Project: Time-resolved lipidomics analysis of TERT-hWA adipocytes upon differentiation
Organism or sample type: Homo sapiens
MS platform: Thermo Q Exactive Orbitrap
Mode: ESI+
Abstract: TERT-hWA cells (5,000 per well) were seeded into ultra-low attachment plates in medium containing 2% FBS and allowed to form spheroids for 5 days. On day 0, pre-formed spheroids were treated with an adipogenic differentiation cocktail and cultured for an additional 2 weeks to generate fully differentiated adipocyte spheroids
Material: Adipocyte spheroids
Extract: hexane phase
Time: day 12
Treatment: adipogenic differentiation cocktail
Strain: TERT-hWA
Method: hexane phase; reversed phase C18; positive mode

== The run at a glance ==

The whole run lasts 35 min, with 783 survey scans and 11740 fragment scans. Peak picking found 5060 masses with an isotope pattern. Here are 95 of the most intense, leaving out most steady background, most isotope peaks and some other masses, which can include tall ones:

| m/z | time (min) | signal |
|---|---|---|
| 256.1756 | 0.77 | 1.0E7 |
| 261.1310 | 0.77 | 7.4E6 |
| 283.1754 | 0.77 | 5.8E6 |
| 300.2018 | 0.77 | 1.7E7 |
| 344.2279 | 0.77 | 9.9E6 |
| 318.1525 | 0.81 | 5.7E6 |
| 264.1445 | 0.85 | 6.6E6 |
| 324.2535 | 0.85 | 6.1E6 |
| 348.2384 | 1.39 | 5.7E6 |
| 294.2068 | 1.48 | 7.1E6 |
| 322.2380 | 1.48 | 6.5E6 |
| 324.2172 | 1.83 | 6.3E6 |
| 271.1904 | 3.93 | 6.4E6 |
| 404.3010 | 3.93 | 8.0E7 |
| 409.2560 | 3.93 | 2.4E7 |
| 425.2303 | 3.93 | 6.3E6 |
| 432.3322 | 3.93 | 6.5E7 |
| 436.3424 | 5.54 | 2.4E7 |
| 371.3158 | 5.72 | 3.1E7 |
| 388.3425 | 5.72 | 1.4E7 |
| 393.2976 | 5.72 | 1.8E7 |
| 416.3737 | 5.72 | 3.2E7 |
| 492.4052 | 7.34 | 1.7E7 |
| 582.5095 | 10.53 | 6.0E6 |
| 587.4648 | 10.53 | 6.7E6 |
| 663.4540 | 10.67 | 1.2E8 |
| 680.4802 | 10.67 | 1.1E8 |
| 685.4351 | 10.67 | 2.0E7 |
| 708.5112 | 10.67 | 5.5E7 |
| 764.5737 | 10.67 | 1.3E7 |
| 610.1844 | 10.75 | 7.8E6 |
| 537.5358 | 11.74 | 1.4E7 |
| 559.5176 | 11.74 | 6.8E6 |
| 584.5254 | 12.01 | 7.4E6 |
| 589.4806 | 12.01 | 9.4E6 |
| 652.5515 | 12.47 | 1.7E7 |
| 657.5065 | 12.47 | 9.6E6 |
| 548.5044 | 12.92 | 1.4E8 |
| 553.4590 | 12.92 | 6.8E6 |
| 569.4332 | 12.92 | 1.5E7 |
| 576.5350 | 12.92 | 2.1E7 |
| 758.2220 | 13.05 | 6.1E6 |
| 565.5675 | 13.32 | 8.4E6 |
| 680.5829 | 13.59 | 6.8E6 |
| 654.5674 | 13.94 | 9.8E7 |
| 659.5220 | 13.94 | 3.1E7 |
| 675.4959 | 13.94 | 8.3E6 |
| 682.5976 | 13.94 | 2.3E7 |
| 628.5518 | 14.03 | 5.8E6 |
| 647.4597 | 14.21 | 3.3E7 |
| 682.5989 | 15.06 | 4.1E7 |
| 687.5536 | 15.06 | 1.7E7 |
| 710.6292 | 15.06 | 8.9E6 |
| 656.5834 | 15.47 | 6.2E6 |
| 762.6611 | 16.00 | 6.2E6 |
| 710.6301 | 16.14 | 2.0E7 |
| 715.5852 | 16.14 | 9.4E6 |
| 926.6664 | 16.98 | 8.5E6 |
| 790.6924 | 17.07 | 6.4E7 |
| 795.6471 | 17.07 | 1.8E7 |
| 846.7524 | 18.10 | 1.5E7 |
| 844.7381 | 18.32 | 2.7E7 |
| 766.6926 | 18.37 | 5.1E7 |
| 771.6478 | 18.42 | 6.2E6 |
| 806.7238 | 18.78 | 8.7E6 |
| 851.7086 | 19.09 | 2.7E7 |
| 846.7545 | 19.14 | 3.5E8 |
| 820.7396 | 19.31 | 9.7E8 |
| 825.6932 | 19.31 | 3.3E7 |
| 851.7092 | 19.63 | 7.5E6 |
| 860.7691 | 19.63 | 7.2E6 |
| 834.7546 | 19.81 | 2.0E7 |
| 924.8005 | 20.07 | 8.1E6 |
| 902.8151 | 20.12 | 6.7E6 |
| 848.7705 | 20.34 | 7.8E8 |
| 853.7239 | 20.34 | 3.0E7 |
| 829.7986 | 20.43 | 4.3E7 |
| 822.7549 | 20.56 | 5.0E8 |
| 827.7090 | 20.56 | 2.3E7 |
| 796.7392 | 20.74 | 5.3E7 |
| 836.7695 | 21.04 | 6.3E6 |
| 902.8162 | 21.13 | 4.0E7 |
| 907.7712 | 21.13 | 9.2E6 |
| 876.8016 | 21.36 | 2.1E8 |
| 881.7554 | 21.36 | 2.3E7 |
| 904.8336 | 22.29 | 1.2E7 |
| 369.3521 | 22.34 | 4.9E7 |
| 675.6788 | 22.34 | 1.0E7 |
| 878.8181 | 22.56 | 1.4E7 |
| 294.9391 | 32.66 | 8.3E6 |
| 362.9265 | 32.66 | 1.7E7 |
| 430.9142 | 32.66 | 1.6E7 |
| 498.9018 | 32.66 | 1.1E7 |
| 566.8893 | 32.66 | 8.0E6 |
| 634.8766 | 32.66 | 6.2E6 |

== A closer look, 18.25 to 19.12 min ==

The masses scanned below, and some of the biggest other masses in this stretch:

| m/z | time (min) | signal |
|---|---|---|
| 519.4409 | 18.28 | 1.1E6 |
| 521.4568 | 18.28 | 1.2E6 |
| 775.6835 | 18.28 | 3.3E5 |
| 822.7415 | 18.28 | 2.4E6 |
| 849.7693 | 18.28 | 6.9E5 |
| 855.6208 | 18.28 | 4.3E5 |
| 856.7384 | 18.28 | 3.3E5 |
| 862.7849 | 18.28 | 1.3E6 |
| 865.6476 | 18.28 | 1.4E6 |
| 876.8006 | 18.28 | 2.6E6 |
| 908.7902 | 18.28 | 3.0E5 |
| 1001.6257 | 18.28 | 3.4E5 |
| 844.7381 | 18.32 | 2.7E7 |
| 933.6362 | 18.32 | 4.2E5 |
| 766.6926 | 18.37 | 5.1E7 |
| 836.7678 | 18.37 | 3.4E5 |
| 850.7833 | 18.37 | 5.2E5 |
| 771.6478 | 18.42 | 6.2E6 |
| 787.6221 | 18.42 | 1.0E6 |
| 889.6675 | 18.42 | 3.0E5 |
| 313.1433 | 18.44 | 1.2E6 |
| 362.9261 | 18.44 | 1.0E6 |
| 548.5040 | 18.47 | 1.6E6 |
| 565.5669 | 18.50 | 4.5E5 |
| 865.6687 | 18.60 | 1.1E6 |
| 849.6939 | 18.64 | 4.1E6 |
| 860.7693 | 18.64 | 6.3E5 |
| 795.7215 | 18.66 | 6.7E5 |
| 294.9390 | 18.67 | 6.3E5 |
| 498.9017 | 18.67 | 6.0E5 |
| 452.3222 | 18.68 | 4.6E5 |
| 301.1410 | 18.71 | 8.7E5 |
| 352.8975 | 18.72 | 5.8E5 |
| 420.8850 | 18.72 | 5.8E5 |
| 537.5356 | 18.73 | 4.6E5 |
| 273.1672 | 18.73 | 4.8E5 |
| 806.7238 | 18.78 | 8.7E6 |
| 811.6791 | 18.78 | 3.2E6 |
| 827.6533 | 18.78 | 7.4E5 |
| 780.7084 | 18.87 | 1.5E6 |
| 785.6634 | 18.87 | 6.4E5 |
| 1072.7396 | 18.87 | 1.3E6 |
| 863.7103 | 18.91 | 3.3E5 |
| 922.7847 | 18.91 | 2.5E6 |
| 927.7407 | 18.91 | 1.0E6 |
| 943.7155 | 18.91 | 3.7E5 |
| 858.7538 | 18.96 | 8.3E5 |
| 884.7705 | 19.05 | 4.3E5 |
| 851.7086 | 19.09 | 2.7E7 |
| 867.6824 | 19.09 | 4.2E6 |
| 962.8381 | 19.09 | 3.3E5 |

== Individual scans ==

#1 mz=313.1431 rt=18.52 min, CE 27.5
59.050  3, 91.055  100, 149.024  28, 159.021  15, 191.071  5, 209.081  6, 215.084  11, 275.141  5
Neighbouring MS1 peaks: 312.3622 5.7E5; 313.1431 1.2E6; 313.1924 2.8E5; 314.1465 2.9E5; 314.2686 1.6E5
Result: Likely Benzyl butyl phthalate, CCCCOC(=O)c1ccccc1C(=O)OCc1ccccc1 or a close isomer (C19H20O4, [M+H]+). Confidence 0.83.
Annotated peaks:
209.081 C11H13O4+
191.071 C11H11O3+
149.024 C8H5O3+
91.055 C7H7+

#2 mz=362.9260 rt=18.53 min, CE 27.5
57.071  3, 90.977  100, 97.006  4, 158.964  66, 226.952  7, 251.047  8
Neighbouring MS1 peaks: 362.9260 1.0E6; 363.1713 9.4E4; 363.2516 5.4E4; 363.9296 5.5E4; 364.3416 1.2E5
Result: Likely salt cluster ion. Confidence 0.94.

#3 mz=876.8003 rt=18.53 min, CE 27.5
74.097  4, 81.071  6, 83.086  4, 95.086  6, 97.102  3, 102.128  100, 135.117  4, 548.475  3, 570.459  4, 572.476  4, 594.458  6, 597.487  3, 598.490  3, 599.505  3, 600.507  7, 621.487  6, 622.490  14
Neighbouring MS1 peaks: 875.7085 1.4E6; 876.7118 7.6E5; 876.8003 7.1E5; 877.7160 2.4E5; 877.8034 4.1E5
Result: Tentative composition C55H106NO6+. A better scan would help confirm this. Confidence 0.80. The spectrum may be mixed.
Annotated peaks:
95.086 C7H11+
83.086 C6H11+
81.071 C6H9+

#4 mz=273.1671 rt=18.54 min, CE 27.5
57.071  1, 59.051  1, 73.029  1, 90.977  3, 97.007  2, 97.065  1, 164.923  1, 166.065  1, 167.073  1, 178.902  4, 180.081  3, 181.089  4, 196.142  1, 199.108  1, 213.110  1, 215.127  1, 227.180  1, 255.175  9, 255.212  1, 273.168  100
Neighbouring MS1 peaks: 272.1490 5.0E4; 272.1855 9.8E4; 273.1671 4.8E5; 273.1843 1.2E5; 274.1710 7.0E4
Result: Ion formula C12H26NaO5+; adduct and structure open. Another ion of the same compound would help confirm this.

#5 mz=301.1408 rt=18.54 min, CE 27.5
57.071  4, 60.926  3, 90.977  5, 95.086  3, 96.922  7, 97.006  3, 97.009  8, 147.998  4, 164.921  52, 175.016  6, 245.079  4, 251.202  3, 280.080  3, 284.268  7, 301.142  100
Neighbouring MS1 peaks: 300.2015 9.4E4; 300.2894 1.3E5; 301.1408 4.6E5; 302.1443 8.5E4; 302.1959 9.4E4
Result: Tentative composition C16H22NaO4+. A better scan would help confirm this.

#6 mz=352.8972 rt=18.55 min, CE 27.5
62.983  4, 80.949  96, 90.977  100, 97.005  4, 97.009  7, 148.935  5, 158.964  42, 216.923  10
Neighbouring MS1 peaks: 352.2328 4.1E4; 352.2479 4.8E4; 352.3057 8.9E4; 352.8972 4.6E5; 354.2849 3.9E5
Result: Likely inorganic or metal-containing ion. Confidence 0.80.

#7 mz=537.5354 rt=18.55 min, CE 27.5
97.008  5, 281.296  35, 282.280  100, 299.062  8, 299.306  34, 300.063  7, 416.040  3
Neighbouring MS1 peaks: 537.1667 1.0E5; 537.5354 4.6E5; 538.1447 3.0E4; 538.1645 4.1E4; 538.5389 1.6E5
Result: Likely N-[2-(hexadecanoylamino)ethyl]hexadecanamide, CCCCCCCCCCCCCCCC(=O)NCCNC(=O)CCCCCCCCCCCCCCC or a close isomer (C34H68N2O2, [M+H]+). Confidence 0.73. Likely class: Fatty Acyls.
Annotated peaks:
299.306 C18H39N2O+
282.280 C18H36NO+
281.296 C18H37N2+

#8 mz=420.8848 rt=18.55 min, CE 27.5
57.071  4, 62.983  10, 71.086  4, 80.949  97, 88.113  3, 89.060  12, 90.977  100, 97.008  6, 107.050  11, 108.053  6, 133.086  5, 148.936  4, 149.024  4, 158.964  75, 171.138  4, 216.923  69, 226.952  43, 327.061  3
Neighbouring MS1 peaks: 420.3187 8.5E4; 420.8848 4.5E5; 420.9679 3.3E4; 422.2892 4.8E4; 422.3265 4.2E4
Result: Likely inorganic or metal-containing ion. Confidence 0.80.

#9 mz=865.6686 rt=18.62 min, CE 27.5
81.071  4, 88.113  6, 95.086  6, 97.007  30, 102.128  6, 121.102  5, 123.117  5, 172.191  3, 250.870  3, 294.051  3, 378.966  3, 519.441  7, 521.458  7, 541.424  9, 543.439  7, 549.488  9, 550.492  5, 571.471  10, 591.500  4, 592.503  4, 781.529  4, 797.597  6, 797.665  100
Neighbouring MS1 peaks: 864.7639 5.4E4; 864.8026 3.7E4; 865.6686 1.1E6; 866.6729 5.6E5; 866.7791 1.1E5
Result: Ion formula C53H94KO6+; adduct and structure open. Another ion of the same compound would help confirm this.

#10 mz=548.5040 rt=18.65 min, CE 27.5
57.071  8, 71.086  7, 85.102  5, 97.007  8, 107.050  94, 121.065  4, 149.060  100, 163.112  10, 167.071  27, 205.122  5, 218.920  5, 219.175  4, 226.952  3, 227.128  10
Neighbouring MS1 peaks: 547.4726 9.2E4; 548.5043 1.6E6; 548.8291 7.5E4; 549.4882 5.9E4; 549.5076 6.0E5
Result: Likely Irganox 1076, CCCCCCCCCCCCCCCCCCOC(=O)CCc1cc(C(C)(C)C)c(O)c(C(C)(C)C)c1 or a close isomer (C35H62O3, [M+NH4]+). Confidence 0.83. Likely class: Fatty Acyls.
Annotated peaks:
205.122 C13H17O2+
167.071 C9H11O3+
163.112 C11H15O+
149.060 C9H9O2+
107.050 C7H7O+
85.102 C6H13+
71.086 C5H11+
57.071 C4H9+

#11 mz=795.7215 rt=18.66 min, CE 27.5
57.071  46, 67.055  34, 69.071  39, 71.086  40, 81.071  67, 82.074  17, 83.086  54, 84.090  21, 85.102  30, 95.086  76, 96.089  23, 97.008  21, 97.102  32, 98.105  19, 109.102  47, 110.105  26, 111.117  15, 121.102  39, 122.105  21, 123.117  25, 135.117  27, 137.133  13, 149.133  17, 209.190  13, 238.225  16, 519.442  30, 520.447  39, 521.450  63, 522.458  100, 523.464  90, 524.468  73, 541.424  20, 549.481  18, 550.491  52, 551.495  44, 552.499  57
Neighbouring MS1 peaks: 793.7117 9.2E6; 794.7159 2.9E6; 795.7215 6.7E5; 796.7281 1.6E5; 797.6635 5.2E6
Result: Fragments with one fitting formula: 149.133 C11H17+, 137.133 C10H17+, 135.117 C10H15+, 123.117 C9H15+, 121.102 C9H13+, 111.117 C8H15+, 109.102 C8H13+, 97.102 C7H13+, 95.086 C7H11+, 85.102 C6H13+, 83.086 C6H11+, 81.071 C6H9+, 71.086 C5H11+, 69.071 C5H9+, 67.055 C5H7+, 57.071 C4H9+. Formula: undetermined. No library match. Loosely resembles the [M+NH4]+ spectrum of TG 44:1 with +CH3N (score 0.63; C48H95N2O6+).

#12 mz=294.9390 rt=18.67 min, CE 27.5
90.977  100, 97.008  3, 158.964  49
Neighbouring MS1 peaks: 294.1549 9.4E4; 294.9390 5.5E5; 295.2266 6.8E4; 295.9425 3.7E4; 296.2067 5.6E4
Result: Likely salt cluster ion. Confidence 0.80.

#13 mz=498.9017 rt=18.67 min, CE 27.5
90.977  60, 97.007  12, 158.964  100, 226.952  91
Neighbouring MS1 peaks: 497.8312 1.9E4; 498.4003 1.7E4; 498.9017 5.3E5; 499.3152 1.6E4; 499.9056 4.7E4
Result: Likely salt cluster ion. Confidence 0.96.

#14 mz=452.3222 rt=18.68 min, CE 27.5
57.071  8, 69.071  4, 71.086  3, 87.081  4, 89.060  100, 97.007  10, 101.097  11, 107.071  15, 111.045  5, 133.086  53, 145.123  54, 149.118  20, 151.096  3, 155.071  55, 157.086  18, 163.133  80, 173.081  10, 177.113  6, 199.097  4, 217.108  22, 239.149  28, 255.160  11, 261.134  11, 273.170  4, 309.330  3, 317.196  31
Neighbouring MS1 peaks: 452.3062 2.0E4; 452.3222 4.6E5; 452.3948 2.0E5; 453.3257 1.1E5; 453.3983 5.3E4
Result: [M+NH4]+ of C22H42O8, probably Bis[2-(2-butoxyethoxy)ethyl] hexandioate, CCCCOCCOCCOC(=O)CCCCC(=O)OCCOCCOCCCC. Confidence 0.72.
Annotated peaks:
239.149 C10H23O6+
217.108 C10H17O5+
177.113 C8H17O4+
173.081 C8H13O4+
163.133 C8H19O3+
157.086 C8H13O3+
155.071 C8H11O3+
149.118 C7H17O3+
145.123 C8H17O2+
133.086 C6H13O3+
111.045 C6H7O2+
107.071 C4H11O3+
101.097 C6H13O+
89.060 C4H9O2+
57.071 C4H9+
Possible structures for C22H42O8 [M+NH4]+ (probability):
0.72 Bis[2-(2-butoxyethoxy)ethyl] hexandioate, CCCCOCCOCCOC(=O)CCCCC(=O)OCCOCCOCCCC
0.28 not listed

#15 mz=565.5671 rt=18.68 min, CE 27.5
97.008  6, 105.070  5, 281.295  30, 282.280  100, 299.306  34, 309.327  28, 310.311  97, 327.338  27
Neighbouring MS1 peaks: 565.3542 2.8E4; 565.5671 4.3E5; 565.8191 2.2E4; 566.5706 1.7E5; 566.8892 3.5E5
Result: Likely N-[2-(hexadecanoylamino)ethyl]octadecanamide, CCCCCCCCCCCCCCCCCC(=O)NCCNC(=O)CCCCCCCCCCCCCCC or a close isomer (C36H72N2O2, [M+H]+). Confidence 0.73. Likely class: Fatty Acyls.
Annotated peaks:
327.338 C20H43N2O+
310.311 C20H40NO+
309.327 C20H41N2+
299.306 C18H39N2O+
282.280 C18H36NO+
281.295 C18H37N2+
105.070 C8H9+

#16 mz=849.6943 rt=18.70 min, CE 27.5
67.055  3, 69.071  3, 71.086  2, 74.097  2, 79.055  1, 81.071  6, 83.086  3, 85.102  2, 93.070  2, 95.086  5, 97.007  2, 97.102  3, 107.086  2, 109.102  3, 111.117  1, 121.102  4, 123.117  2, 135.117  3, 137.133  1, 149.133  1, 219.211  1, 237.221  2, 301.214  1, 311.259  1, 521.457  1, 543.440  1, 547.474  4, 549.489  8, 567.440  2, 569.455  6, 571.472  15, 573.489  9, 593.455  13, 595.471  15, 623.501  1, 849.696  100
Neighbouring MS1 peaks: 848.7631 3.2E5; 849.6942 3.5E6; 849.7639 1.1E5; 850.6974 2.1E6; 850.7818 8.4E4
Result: Tentative composition C53H94NaO6+.
Annotated peaks:
849.696 precursor
623.501 C39H68NaO4+
595.471 C37H64NaO4+
593.455 C37H62NaO4+
571.472 C35H64NaO4+
569.455 C35H62NaO4+
567.440 C35H60NaO4+
543.440 C33H60NaO4+
311.259 C19H35O3+
301.214 C18H30NaO2+
237.221 C16H29O+
219.211 C16H27+
149.133 C11H17+
137.133 C10H17+
135.117 C10H15+
123.117 C9H15+
121.102 C9H13+
111.117 C8H15+
109.102 C8H13+
107.086 C8H11+
97.102 C7H13+
95.086 C7H11+
93.070 C7H9+
85.102 C6H13+
83.086 C6H11+
81.071 C6H9+
79.055 C6H7+
71.086 C5H11+
69.071 C5H9+
67.055 C5H7+

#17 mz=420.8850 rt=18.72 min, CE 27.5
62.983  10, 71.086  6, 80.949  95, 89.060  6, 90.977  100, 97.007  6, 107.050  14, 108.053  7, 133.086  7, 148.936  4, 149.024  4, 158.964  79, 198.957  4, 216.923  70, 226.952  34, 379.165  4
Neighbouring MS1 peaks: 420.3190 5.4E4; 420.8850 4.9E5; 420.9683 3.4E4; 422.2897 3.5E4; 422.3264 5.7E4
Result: Likely inorganic or metal-containing ion. Confidence 0.80.

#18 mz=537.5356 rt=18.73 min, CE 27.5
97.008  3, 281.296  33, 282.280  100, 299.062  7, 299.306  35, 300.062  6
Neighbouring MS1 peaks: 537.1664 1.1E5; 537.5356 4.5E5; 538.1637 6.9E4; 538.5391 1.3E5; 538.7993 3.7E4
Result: Likely N-[2-(hexadecanoylamino)ethyl]hexadecanamide, CCCCCCCCCCCCCCCC(=O)NCCNC(=O)CCCCCCCCCCCCCCC or a close isomer (C34H68N2O2, [M+H]+). Confidence 0.73. Likely class: Fatty Acyls.
Annotated peaks:
299.306 C18H39N2O+
282.280 C18H36NO+
281.296 C18H37N2+

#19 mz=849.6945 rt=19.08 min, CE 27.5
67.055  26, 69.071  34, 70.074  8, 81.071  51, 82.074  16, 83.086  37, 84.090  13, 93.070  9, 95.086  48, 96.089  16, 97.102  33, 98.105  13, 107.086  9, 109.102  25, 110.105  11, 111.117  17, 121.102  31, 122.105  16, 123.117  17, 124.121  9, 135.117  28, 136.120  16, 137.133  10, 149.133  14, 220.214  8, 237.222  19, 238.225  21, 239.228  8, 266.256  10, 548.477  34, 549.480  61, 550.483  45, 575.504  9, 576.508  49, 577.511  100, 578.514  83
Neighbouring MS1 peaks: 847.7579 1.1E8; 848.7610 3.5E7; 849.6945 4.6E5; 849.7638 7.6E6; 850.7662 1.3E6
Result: Ion formula C53H94NaO6+; adduct and structure open. A better scan would help confirm this. The spectrum may be mixed.

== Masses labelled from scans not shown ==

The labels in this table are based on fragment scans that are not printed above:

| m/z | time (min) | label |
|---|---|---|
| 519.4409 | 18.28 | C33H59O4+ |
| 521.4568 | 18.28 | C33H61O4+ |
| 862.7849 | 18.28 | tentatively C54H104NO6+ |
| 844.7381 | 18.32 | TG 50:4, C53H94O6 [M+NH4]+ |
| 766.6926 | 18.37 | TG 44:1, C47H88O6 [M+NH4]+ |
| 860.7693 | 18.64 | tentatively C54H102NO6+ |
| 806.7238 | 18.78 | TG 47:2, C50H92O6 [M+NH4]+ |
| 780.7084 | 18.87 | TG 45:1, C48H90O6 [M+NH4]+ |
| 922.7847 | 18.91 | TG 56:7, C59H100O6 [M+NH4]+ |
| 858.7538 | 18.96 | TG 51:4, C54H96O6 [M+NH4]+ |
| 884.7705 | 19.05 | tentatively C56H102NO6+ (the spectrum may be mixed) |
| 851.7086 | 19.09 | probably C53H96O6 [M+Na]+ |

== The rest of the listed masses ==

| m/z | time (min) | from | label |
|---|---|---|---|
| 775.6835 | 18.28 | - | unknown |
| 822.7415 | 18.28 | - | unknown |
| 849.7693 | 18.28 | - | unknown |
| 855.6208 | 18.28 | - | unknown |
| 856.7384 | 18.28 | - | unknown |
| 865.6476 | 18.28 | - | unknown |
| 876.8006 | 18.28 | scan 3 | tentatively C55H106NO6+ (the spectrum may be mixed) |
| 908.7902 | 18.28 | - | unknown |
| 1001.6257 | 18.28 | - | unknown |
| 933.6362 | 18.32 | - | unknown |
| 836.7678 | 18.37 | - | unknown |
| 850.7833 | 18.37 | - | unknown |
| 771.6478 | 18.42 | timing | probably [M+Na]+ of the molecule that gives 766.6926 (TG 44:1) |
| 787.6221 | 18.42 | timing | probably [M+K]+ of the molecule that gives 766.6926 (TG 44:1) |
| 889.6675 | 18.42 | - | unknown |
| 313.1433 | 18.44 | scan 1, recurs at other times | likely Benzyl butyl phthalate or an isomer, C19H20O4 [M+H]+, usually a lab contaminant (perhaps background, or a peak's tail) |
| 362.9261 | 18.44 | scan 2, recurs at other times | probably a salt cluster ion (perhaps background, or a peak's tail) |
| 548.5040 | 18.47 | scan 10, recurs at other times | likely Irganox 1076 or an isomer, C35H62O3 [M+NH4]+, usually a lab contaminant (perhaps background, or a peak's tail) |
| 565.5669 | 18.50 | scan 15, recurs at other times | likely N-[2-(hexadecanoylamino)ethyl]octadecanamide or an isomer, C36H72N2O2 [M+H]+, usually a lab contaminant (perhaps background, or a peak's tail) |
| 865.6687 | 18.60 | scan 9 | probably C53H94KO6+ |
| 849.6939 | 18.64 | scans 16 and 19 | tentatively C53H94NaO6+ |
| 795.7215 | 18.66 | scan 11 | unknown |
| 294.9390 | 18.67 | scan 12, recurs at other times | probably a salt cluster ion (perhaps background, or a peak's tail) |
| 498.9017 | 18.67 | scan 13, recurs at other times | probably a salt cluster ion (perhaps background, or a peak's tail) |
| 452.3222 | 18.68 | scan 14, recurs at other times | likely Bis[2-(2-butoxyethoxy)ethyl] hexandioate, C22H42O8 [M+NH4]+, usually a lab contaminant (perhaps background, or a peak's tail) |
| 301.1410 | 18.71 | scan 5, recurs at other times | tentatively C16H22NaO4+ (perhaps background, or a peak's tail) |
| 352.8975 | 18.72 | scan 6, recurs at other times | probably an inorganic or metal-containing ion (perhaps background, or a peak's tail) |
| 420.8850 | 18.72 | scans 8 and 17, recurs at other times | probably an inorganic or metal-containing ion (perhaps background, or a peak's tail) |
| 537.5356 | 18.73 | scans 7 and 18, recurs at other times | likely N-[2-(hexadecanoylamino)ethyl]hexadecanamide or an isomer, C34H68N2O2 [M+H]+, usually a lab contaminant (perhaps background, or a peak's tail) |
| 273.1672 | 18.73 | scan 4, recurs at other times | probably C12H26NaO5+ (perhaps background, or a peak's tail) |
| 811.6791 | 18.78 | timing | probably [M+Na]+ of the molecule that gives 806.7238 (TG 47:2) |
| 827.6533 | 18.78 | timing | probably [M+K]+ of the molecule that gives 806.7238 (TG 47:2) |
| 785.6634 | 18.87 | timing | probably [M+Na]+ of the molecule that gives 780.7084 (TG 45:1) |
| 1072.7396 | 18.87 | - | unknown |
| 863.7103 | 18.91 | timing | probably [M+Na]+ of the molecule that gives 858.7538 (TG 51:4) |
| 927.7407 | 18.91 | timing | probably [M+Na]+ of the molecule that gives 922.7847 (TG 56:7) |
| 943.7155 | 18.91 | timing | probably [M+K]+ of the molecule that gives 922.7847 (TG 56:7) |
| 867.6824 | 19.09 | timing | probably [M+K]+ of the molecule that gives 851.7086 (C53H96O6) |
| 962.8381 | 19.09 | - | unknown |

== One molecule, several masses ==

- At 18.37 min, 3 masses probably come from one molecule, TG 44:1 (C47H88O6): 766.6926 [M+NH4]+, 771.6478 [M+Na]+ and 787.6221 [M+K]+.
- At 18.78 min, 3 masses probably come from one molecule, TG 47:2 (C50H92O6): 806.7238 [M+NH4]+, 811.6791 [M+Na]+ and 827.6533 [M+K]+.
- At 18.87 min, 2 masses probably come from one molecule, TG 45:1 (C48H90O6): 780.7084 [M+NH4]+ and 785.6634 [M+Na]+.
- At 18.91 min, 3 masses probably come from one molecule, TG 56:7 (C59H100O6): 922.7847 [M+NH4]+, 927.7407 [M+Na]+ and 943.7155 [M+K]+.
- At 18.96 min, 2 masses probably come from one molecule, TG 51:4 (C54H96O6): 858.7538 [M+NH4]+ and 863.7103 [M+Na]+.
- At 19.09 min, 2 masses probably come from one molecule, C53H96O6: 851.7086 [M+Na]+ and 867.6824 [M+K]+.